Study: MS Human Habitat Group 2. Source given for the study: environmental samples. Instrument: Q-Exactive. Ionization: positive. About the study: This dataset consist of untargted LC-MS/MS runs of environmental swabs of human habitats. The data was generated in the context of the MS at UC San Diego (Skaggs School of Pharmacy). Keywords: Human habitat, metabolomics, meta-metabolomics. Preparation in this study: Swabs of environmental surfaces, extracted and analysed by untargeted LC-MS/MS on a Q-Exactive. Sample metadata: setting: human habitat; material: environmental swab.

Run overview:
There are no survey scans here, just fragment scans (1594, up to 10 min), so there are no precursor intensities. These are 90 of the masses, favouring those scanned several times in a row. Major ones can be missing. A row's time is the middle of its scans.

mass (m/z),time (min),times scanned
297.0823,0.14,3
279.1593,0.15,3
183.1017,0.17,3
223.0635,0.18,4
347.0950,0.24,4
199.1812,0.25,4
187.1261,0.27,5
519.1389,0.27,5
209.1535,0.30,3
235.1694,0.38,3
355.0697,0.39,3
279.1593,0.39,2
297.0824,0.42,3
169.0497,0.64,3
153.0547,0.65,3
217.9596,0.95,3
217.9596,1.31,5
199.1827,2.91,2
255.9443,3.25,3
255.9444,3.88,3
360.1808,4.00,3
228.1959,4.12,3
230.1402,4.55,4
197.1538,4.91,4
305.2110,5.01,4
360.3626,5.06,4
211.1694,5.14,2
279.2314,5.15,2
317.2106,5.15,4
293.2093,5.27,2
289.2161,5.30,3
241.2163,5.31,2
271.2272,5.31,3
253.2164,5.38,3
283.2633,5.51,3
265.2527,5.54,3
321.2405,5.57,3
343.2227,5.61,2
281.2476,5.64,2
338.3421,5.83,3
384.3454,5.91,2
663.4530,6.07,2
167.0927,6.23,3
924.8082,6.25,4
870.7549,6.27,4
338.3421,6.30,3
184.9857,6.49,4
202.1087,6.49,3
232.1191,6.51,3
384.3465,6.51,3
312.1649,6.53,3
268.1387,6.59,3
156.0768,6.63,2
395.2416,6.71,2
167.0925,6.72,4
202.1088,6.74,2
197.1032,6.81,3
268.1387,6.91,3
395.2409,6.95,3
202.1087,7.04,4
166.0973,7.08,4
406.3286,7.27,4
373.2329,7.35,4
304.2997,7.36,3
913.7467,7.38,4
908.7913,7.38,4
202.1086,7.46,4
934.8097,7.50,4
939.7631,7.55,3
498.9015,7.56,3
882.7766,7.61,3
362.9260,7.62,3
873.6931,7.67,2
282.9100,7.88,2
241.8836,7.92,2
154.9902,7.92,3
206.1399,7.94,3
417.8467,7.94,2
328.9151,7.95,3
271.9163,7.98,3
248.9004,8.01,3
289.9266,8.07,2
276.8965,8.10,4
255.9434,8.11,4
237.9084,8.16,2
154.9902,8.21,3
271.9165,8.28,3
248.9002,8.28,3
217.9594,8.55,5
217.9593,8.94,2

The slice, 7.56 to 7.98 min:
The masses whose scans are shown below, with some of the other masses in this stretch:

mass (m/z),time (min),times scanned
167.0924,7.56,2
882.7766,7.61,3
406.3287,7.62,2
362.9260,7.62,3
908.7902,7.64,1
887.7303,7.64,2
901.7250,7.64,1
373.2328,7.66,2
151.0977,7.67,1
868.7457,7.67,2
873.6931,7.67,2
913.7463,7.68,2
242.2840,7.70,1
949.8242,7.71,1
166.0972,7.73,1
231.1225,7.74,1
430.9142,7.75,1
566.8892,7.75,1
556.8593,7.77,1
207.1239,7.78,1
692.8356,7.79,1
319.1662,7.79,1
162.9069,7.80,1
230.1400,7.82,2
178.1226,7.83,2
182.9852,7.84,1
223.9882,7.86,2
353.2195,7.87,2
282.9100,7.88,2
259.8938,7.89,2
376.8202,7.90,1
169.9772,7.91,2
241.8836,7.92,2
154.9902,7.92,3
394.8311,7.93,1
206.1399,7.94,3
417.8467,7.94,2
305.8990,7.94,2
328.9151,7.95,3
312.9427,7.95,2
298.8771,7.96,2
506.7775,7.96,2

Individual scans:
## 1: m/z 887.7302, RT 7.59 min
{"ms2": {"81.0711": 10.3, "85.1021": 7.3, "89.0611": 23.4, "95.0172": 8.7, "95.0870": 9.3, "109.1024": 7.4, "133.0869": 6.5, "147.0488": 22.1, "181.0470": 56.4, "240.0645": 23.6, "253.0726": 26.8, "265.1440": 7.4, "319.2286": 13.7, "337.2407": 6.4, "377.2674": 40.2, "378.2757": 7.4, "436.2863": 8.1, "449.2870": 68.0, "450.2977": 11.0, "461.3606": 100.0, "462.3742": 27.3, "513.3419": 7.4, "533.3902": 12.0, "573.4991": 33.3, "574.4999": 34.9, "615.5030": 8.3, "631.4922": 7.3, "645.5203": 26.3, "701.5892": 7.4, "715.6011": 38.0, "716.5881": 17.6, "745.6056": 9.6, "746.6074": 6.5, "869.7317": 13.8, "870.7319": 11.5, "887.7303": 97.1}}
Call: By mass alone: 133.0869 C6H13O3+, 109.1024 C8H13+, 85.1021 C6H13+, 81.0711 C6H9+.

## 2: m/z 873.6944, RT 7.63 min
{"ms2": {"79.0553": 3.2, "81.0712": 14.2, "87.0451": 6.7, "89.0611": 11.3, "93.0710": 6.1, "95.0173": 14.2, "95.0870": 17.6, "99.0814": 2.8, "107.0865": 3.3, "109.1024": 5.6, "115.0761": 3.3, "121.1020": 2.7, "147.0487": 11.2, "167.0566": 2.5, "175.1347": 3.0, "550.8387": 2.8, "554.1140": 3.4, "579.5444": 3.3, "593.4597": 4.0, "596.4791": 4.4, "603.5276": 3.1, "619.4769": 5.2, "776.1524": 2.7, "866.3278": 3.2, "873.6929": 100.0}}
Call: Tentative composition C55H94NaO6+. The call may need more than this one scan. Estimated probability 0.62.
Fragment ions: 79.0553 C6H7+; 81.0712 C6H9+; 87.0451 C4H7O2+; 93.0710 C7H9+; 99.0814 C6H11O+; 107.0865 C8H11+; 109.1024 C8H13+; 115.0761 C6H11O2+; 121.1020 C9H13+; 167.0566 C5H11O6+; 596.4791 C37H65NaO4+•; 619.4769 C41H63O4+; 873.6929 C55H94NaO6+ precursor

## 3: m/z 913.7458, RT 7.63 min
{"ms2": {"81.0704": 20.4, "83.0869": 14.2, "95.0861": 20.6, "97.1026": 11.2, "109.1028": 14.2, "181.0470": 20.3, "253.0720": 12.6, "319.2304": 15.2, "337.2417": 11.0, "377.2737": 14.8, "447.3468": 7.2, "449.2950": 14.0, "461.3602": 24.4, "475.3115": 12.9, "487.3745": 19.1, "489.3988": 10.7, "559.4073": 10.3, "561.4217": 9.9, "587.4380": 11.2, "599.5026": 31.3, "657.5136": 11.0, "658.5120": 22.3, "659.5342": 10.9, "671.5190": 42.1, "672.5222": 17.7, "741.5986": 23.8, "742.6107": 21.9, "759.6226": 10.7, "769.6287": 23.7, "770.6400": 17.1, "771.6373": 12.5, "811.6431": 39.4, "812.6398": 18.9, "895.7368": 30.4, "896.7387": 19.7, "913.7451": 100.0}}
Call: Tentative composition C55H102NaO8+. A better scan would help confirm this.

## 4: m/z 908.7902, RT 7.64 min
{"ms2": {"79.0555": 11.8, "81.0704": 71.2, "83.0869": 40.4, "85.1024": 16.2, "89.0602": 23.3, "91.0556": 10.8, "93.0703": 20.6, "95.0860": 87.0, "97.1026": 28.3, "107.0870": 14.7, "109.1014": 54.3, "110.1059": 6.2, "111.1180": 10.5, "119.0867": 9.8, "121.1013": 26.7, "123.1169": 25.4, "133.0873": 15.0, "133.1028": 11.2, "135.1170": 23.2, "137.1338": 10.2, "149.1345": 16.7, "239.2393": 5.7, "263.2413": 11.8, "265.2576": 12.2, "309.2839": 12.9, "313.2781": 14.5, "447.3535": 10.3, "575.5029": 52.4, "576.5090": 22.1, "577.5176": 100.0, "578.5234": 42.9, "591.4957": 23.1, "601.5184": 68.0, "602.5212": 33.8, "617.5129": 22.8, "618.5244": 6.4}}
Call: Likely formula C55H102O8 ([M+NH4]+, ion C55H106NO8+). Another ion of the same compound would help confirm this. Estimated probability 0.72.
Fragment ions: 79.0555 C6H7+; 81.0704 C6H9+; 83.0869 C6H11+; 85.1024 C6H13+; 91.0556 C7H7+; 93.0703 C7H9+; 95.0860 C7H11+; 107.0870 C8H11+; 109.1014 C8H13+; 111.1180 C8H15+; 119.0867 C9H11+; 121.1013 C9H13+; 123.1169 C9H15+; 135.1170 C10H15+; 137.1338 C10H17+; 239.2393 C16H31O+; 313.2781 C22H35N+•; 447.3535 C31H45NO+•

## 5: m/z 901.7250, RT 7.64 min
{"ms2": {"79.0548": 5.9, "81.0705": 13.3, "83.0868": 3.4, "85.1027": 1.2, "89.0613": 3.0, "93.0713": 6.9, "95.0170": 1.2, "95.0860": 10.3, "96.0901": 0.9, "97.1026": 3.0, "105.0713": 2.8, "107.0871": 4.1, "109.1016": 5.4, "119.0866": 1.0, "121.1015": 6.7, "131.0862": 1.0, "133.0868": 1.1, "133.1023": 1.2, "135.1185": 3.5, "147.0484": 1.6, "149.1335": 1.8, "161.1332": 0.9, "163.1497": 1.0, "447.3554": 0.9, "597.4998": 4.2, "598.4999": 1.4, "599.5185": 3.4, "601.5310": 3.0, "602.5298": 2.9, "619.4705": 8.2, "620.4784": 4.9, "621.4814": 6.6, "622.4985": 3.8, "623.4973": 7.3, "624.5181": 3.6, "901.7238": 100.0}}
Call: By mass alone: 163.1497 C12H19+, 161.1332 C12H17+, 149.1335 C11H17+, 133.1023 C10H13+, 133.0868 C6H13O3+, 131.0862 C10H11+, 121.1015 C9H13+, 119.0866 C9H11+, 109.1016 C8H13+, 95.0860 C7H11+, 81.0705 C6H9+, 79.0548 C6H7+.

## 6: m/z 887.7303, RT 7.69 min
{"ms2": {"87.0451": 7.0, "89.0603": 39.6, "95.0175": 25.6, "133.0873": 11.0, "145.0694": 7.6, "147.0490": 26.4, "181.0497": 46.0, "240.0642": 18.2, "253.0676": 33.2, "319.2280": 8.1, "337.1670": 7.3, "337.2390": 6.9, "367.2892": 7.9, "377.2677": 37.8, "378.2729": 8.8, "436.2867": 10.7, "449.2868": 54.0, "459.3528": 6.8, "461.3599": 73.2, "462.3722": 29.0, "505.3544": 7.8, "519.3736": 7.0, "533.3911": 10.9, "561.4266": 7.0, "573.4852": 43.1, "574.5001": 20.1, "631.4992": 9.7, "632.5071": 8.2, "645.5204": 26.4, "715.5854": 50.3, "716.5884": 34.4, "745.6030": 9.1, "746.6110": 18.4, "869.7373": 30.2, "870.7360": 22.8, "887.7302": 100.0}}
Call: By mass alone: 133.0873 C6H13O3+, 89.0603 C4H9O2+, 87.0451 C4H7O2+.

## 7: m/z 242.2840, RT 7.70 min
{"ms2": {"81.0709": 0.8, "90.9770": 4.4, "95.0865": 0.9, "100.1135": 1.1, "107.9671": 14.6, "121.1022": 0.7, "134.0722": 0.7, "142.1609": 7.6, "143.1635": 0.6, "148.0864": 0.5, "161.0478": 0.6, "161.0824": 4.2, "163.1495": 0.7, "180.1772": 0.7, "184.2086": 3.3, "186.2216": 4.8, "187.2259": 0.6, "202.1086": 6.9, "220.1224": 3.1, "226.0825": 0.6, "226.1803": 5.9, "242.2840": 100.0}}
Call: Composition C16H36N+; not identified further.

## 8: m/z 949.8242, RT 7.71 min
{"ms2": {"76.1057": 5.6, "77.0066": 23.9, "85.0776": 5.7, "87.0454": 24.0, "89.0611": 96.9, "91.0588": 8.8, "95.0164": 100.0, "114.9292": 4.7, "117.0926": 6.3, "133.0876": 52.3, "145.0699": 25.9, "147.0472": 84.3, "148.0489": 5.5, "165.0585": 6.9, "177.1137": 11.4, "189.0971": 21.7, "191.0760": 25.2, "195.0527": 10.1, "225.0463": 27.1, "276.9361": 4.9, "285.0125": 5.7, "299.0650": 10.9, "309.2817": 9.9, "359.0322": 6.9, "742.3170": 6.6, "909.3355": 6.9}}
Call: Tentative composition C57H109N2O8+. Another ion of the same compound would help confirm this.

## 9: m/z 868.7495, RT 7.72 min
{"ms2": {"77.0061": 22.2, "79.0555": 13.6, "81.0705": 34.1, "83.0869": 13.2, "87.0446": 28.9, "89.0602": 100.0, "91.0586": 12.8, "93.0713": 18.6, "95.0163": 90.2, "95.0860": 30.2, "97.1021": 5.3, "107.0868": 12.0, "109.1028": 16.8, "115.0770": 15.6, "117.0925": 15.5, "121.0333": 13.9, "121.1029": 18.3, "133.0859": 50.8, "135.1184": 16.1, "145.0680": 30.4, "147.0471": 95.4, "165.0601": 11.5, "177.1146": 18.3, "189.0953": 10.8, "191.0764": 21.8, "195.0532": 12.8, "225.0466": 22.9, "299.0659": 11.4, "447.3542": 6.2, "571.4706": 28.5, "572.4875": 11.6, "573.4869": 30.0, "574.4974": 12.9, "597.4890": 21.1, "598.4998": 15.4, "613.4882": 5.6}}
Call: By mass alone: 107.0868 C8H11+, 97.1021 C7H13+, 95.0860 C7H11+, 89.0602 C4H9O2+, 87.0446 C4H7O2+, 81.0705 C6H9+.

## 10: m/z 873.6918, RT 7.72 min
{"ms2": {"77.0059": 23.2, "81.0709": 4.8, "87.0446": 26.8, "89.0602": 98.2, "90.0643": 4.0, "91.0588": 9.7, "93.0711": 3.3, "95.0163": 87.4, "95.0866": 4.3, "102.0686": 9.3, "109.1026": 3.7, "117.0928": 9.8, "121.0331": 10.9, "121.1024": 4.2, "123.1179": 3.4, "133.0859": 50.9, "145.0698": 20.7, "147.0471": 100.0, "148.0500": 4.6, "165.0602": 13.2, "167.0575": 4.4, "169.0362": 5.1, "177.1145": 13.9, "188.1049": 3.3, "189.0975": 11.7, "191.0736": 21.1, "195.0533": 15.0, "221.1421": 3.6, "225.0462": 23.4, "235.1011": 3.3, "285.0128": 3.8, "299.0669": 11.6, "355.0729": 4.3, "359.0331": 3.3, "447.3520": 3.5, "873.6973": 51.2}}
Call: By mass alone: 89.0602 C4H9O2+, 87.0446 C4H7O2+.

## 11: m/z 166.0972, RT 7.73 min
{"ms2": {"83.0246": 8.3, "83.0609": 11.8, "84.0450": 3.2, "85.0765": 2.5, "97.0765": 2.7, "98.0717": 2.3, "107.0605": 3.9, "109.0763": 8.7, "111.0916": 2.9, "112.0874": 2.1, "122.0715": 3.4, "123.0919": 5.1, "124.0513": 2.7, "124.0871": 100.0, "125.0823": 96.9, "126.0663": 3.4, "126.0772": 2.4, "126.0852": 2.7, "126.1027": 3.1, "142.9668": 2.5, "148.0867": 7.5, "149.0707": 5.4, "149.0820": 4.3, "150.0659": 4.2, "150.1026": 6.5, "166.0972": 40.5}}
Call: Likely formula C8H11N3O ([M+H]+, ion C8H12N3O+). Estimated probability 0.87.
Fragment ions: 83.0246 C3H3N2O+ loss of C5H9N; 83.0609 C4H7N2+ loss of C4H5NO; 109.0763 C6H9N2+ loss of C2H3NO; 123.0919 C7H11N2+ loss of HNCO; 124.0871 C6H10N3+ loss of C2H2O; 148.0867 C8H10N3+ loss of H2O; 149.0707 C8H9N2O+ loss of NH3; 150.0659 C7H8N3O+ loss of CH4; 166.0972 C8H12N3O+ precursor
Ranked candidates for C8H11N3O [M+H]+: 0.09 N-(2,5-dimethylpyrimidin-4-yl)acetamide, CC(=O)Nc1nc(C)ncc1C (in silico); 0.04 CC(=O)Nc1cnc(C)nc1C (in silico); 0.04 CC(=O)Nc1nc(C)cnc1C (in silico); 0.83 not listed

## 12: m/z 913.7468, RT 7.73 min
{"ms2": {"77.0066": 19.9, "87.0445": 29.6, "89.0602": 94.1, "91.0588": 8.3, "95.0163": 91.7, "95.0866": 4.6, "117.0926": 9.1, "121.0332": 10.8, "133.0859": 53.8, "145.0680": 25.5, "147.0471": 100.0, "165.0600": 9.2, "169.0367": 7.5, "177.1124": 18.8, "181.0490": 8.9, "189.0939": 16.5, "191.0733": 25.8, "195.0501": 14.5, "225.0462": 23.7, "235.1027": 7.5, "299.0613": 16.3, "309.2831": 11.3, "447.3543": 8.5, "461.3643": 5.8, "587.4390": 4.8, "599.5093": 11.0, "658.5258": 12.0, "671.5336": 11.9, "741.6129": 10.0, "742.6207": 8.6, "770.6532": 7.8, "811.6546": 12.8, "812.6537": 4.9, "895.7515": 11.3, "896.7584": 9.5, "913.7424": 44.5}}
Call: Comes out with scan 4, and together they fit one molecule, C55H102O8, as [M+NH4]+ there and [M+Na]+ here. That would make the ion C55H102NaO8+.

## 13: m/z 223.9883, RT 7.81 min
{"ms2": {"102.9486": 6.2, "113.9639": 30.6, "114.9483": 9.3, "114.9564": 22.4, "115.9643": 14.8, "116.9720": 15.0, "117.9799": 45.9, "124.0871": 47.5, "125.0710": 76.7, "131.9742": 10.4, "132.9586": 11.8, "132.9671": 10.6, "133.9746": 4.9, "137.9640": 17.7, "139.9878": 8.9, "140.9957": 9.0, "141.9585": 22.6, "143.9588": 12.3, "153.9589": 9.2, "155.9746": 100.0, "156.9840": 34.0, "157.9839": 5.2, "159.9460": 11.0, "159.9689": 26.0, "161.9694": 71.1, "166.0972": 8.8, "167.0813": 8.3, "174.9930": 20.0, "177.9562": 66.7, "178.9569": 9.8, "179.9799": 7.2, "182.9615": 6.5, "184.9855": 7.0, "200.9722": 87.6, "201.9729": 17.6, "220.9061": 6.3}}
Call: Reads as inorganic or metal-containing ion. Estimated probability 0.80.

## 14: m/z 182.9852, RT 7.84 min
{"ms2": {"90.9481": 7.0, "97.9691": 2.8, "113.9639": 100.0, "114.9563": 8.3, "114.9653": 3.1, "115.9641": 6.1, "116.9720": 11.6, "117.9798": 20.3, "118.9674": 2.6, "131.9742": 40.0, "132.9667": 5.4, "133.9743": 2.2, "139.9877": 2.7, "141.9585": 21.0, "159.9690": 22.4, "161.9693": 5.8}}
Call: Reads as inorganic or metal-containing ion. Estimated probability 0.80.

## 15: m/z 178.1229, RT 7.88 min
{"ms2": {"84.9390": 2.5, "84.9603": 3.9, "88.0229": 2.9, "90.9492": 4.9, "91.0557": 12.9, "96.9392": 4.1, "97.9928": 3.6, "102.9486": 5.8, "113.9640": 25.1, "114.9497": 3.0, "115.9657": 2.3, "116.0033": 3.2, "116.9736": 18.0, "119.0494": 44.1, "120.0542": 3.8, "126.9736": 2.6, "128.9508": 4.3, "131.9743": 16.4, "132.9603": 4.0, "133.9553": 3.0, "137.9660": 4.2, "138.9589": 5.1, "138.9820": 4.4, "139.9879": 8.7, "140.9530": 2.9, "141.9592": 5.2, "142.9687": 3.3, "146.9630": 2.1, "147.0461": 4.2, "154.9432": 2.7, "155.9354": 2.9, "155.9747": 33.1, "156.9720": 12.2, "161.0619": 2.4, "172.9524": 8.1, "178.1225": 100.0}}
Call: Tentative composition C11H16NO+.

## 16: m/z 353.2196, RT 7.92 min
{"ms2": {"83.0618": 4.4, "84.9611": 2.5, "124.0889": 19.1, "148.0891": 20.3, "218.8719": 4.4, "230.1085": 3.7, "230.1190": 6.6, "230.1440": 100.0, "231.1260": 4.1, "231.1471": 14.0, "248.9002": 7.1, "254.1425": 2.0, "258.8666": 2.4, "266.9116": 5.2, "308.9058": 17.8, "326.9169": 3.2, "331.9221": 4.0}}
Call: Likely magnesium adduct ion: MgC13H35N3O4S+. Estimated probability 0.71.

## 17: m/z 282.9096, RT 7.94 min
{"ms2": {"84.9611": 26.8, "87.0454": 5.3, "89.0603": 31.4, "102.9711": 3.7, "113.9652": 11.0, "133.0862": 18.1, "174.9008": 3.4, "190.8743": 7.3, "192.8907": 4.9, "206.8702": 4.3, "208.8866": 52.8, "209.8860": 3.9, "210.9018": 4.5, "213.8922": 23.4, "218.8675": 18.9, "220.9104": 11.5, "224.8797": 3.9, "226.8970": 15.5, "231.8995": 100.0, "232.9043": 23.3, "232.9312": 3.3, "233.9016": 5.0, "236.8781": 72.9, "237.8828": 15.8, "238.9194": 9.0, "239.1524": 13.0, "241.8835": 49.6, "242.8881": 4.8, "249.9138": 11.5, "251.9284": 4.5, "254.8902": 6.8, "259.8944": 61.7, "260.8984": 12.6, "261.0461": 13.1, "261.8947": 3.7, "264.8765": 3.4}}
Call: Reads as inorganic or metal-containing ion. Estimated probability 0.80.

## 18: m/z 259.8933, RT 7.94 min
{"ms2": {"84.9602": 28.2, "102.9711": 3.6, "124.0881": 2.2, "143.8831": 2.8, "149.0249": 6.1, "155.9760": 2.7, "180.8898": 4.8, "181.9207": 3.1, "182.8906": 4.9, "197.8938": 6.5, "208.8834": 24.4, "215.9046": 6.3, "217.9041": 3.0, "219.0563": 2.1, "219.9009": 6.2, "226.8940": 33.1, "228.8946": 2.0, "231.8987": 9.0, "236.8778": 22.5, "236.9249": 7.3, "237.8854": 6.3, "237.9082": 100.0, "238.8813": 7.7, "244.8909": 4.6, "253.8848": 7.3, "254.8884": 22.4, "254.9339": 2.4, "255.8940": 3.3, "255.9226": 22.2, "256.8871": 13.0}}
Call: Reads as inorganic or metal-containing ion. Estimated probability 0.80.

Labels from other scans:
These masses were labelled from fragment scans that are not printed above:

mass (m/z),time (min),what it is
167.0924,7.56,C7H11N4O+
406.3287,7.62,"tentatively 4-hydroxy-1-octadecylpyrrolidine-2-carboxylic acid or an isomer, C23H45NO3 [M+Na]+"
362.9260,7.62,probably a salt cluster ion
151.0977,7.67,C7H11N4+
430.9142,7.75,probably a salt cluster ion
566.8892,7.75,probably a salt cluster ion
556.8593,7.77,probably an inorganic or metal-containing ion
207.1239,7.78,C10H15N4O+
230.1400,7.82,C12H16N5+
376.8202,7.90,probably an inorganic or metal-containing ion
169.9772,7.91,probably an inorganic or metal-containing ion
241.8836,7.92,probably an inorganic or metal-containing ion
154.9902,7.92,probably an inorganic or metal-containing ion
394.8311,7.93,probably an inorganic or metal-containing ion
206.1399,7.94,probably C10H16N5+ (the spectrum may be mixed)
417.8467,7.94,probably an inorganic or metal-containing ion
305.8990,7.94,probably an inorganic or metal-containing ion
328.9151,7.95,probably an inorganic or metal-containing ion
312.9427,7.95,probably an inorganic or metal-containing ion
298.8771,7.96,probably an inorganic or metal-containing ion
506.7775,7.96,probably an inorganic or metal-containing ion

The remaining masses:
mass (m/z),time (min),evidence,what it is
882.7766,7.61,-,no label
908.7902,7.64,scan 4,probably C55H102O8 [M+NH4]+
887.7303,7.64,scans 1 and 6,no label
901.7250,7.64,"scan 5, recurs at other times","no label (perhaps background, or a peak's tail)"
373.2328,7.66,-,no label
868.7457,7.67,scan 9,no label
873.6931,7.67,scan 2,tentatively C55H94NaO6+
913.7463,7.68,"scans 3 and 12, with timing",probably [M+Na]+ of the molecule that gives 908.7902 (C55H102O8)
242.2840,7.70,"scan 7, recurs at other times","probably C16H36N+ (perhaps background, or a peak's tail)"
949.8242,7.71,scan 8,tentatively C57H109N2O8+
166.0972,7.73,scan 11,probably C8H11N3O [M+H]+
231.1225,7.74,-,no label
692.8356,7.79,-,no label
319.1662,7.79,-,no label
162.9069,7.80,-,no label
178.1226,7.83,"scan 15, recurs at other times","tentatively C11H16NO+ (perhaps background, or a peak's tail)"
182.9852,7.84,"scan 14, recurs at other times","probably an inorganic or metal-containing ion (perhaps background, or a peak's tail)"
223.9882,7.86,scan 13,probably an inorganic or metal-containing ion
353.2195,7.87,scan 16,probably a magnesium adduct ion
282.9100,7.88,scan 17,probably an inorganic or metal-containing ion
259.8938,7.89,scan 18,probably an inorganic or metal-containing ion

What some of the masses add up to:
- At 7.64 min, 2 masses probably come from one molecule, C55H102O8: 908.7902 [M+NH4]+ and 913.7463 [M+Na]+.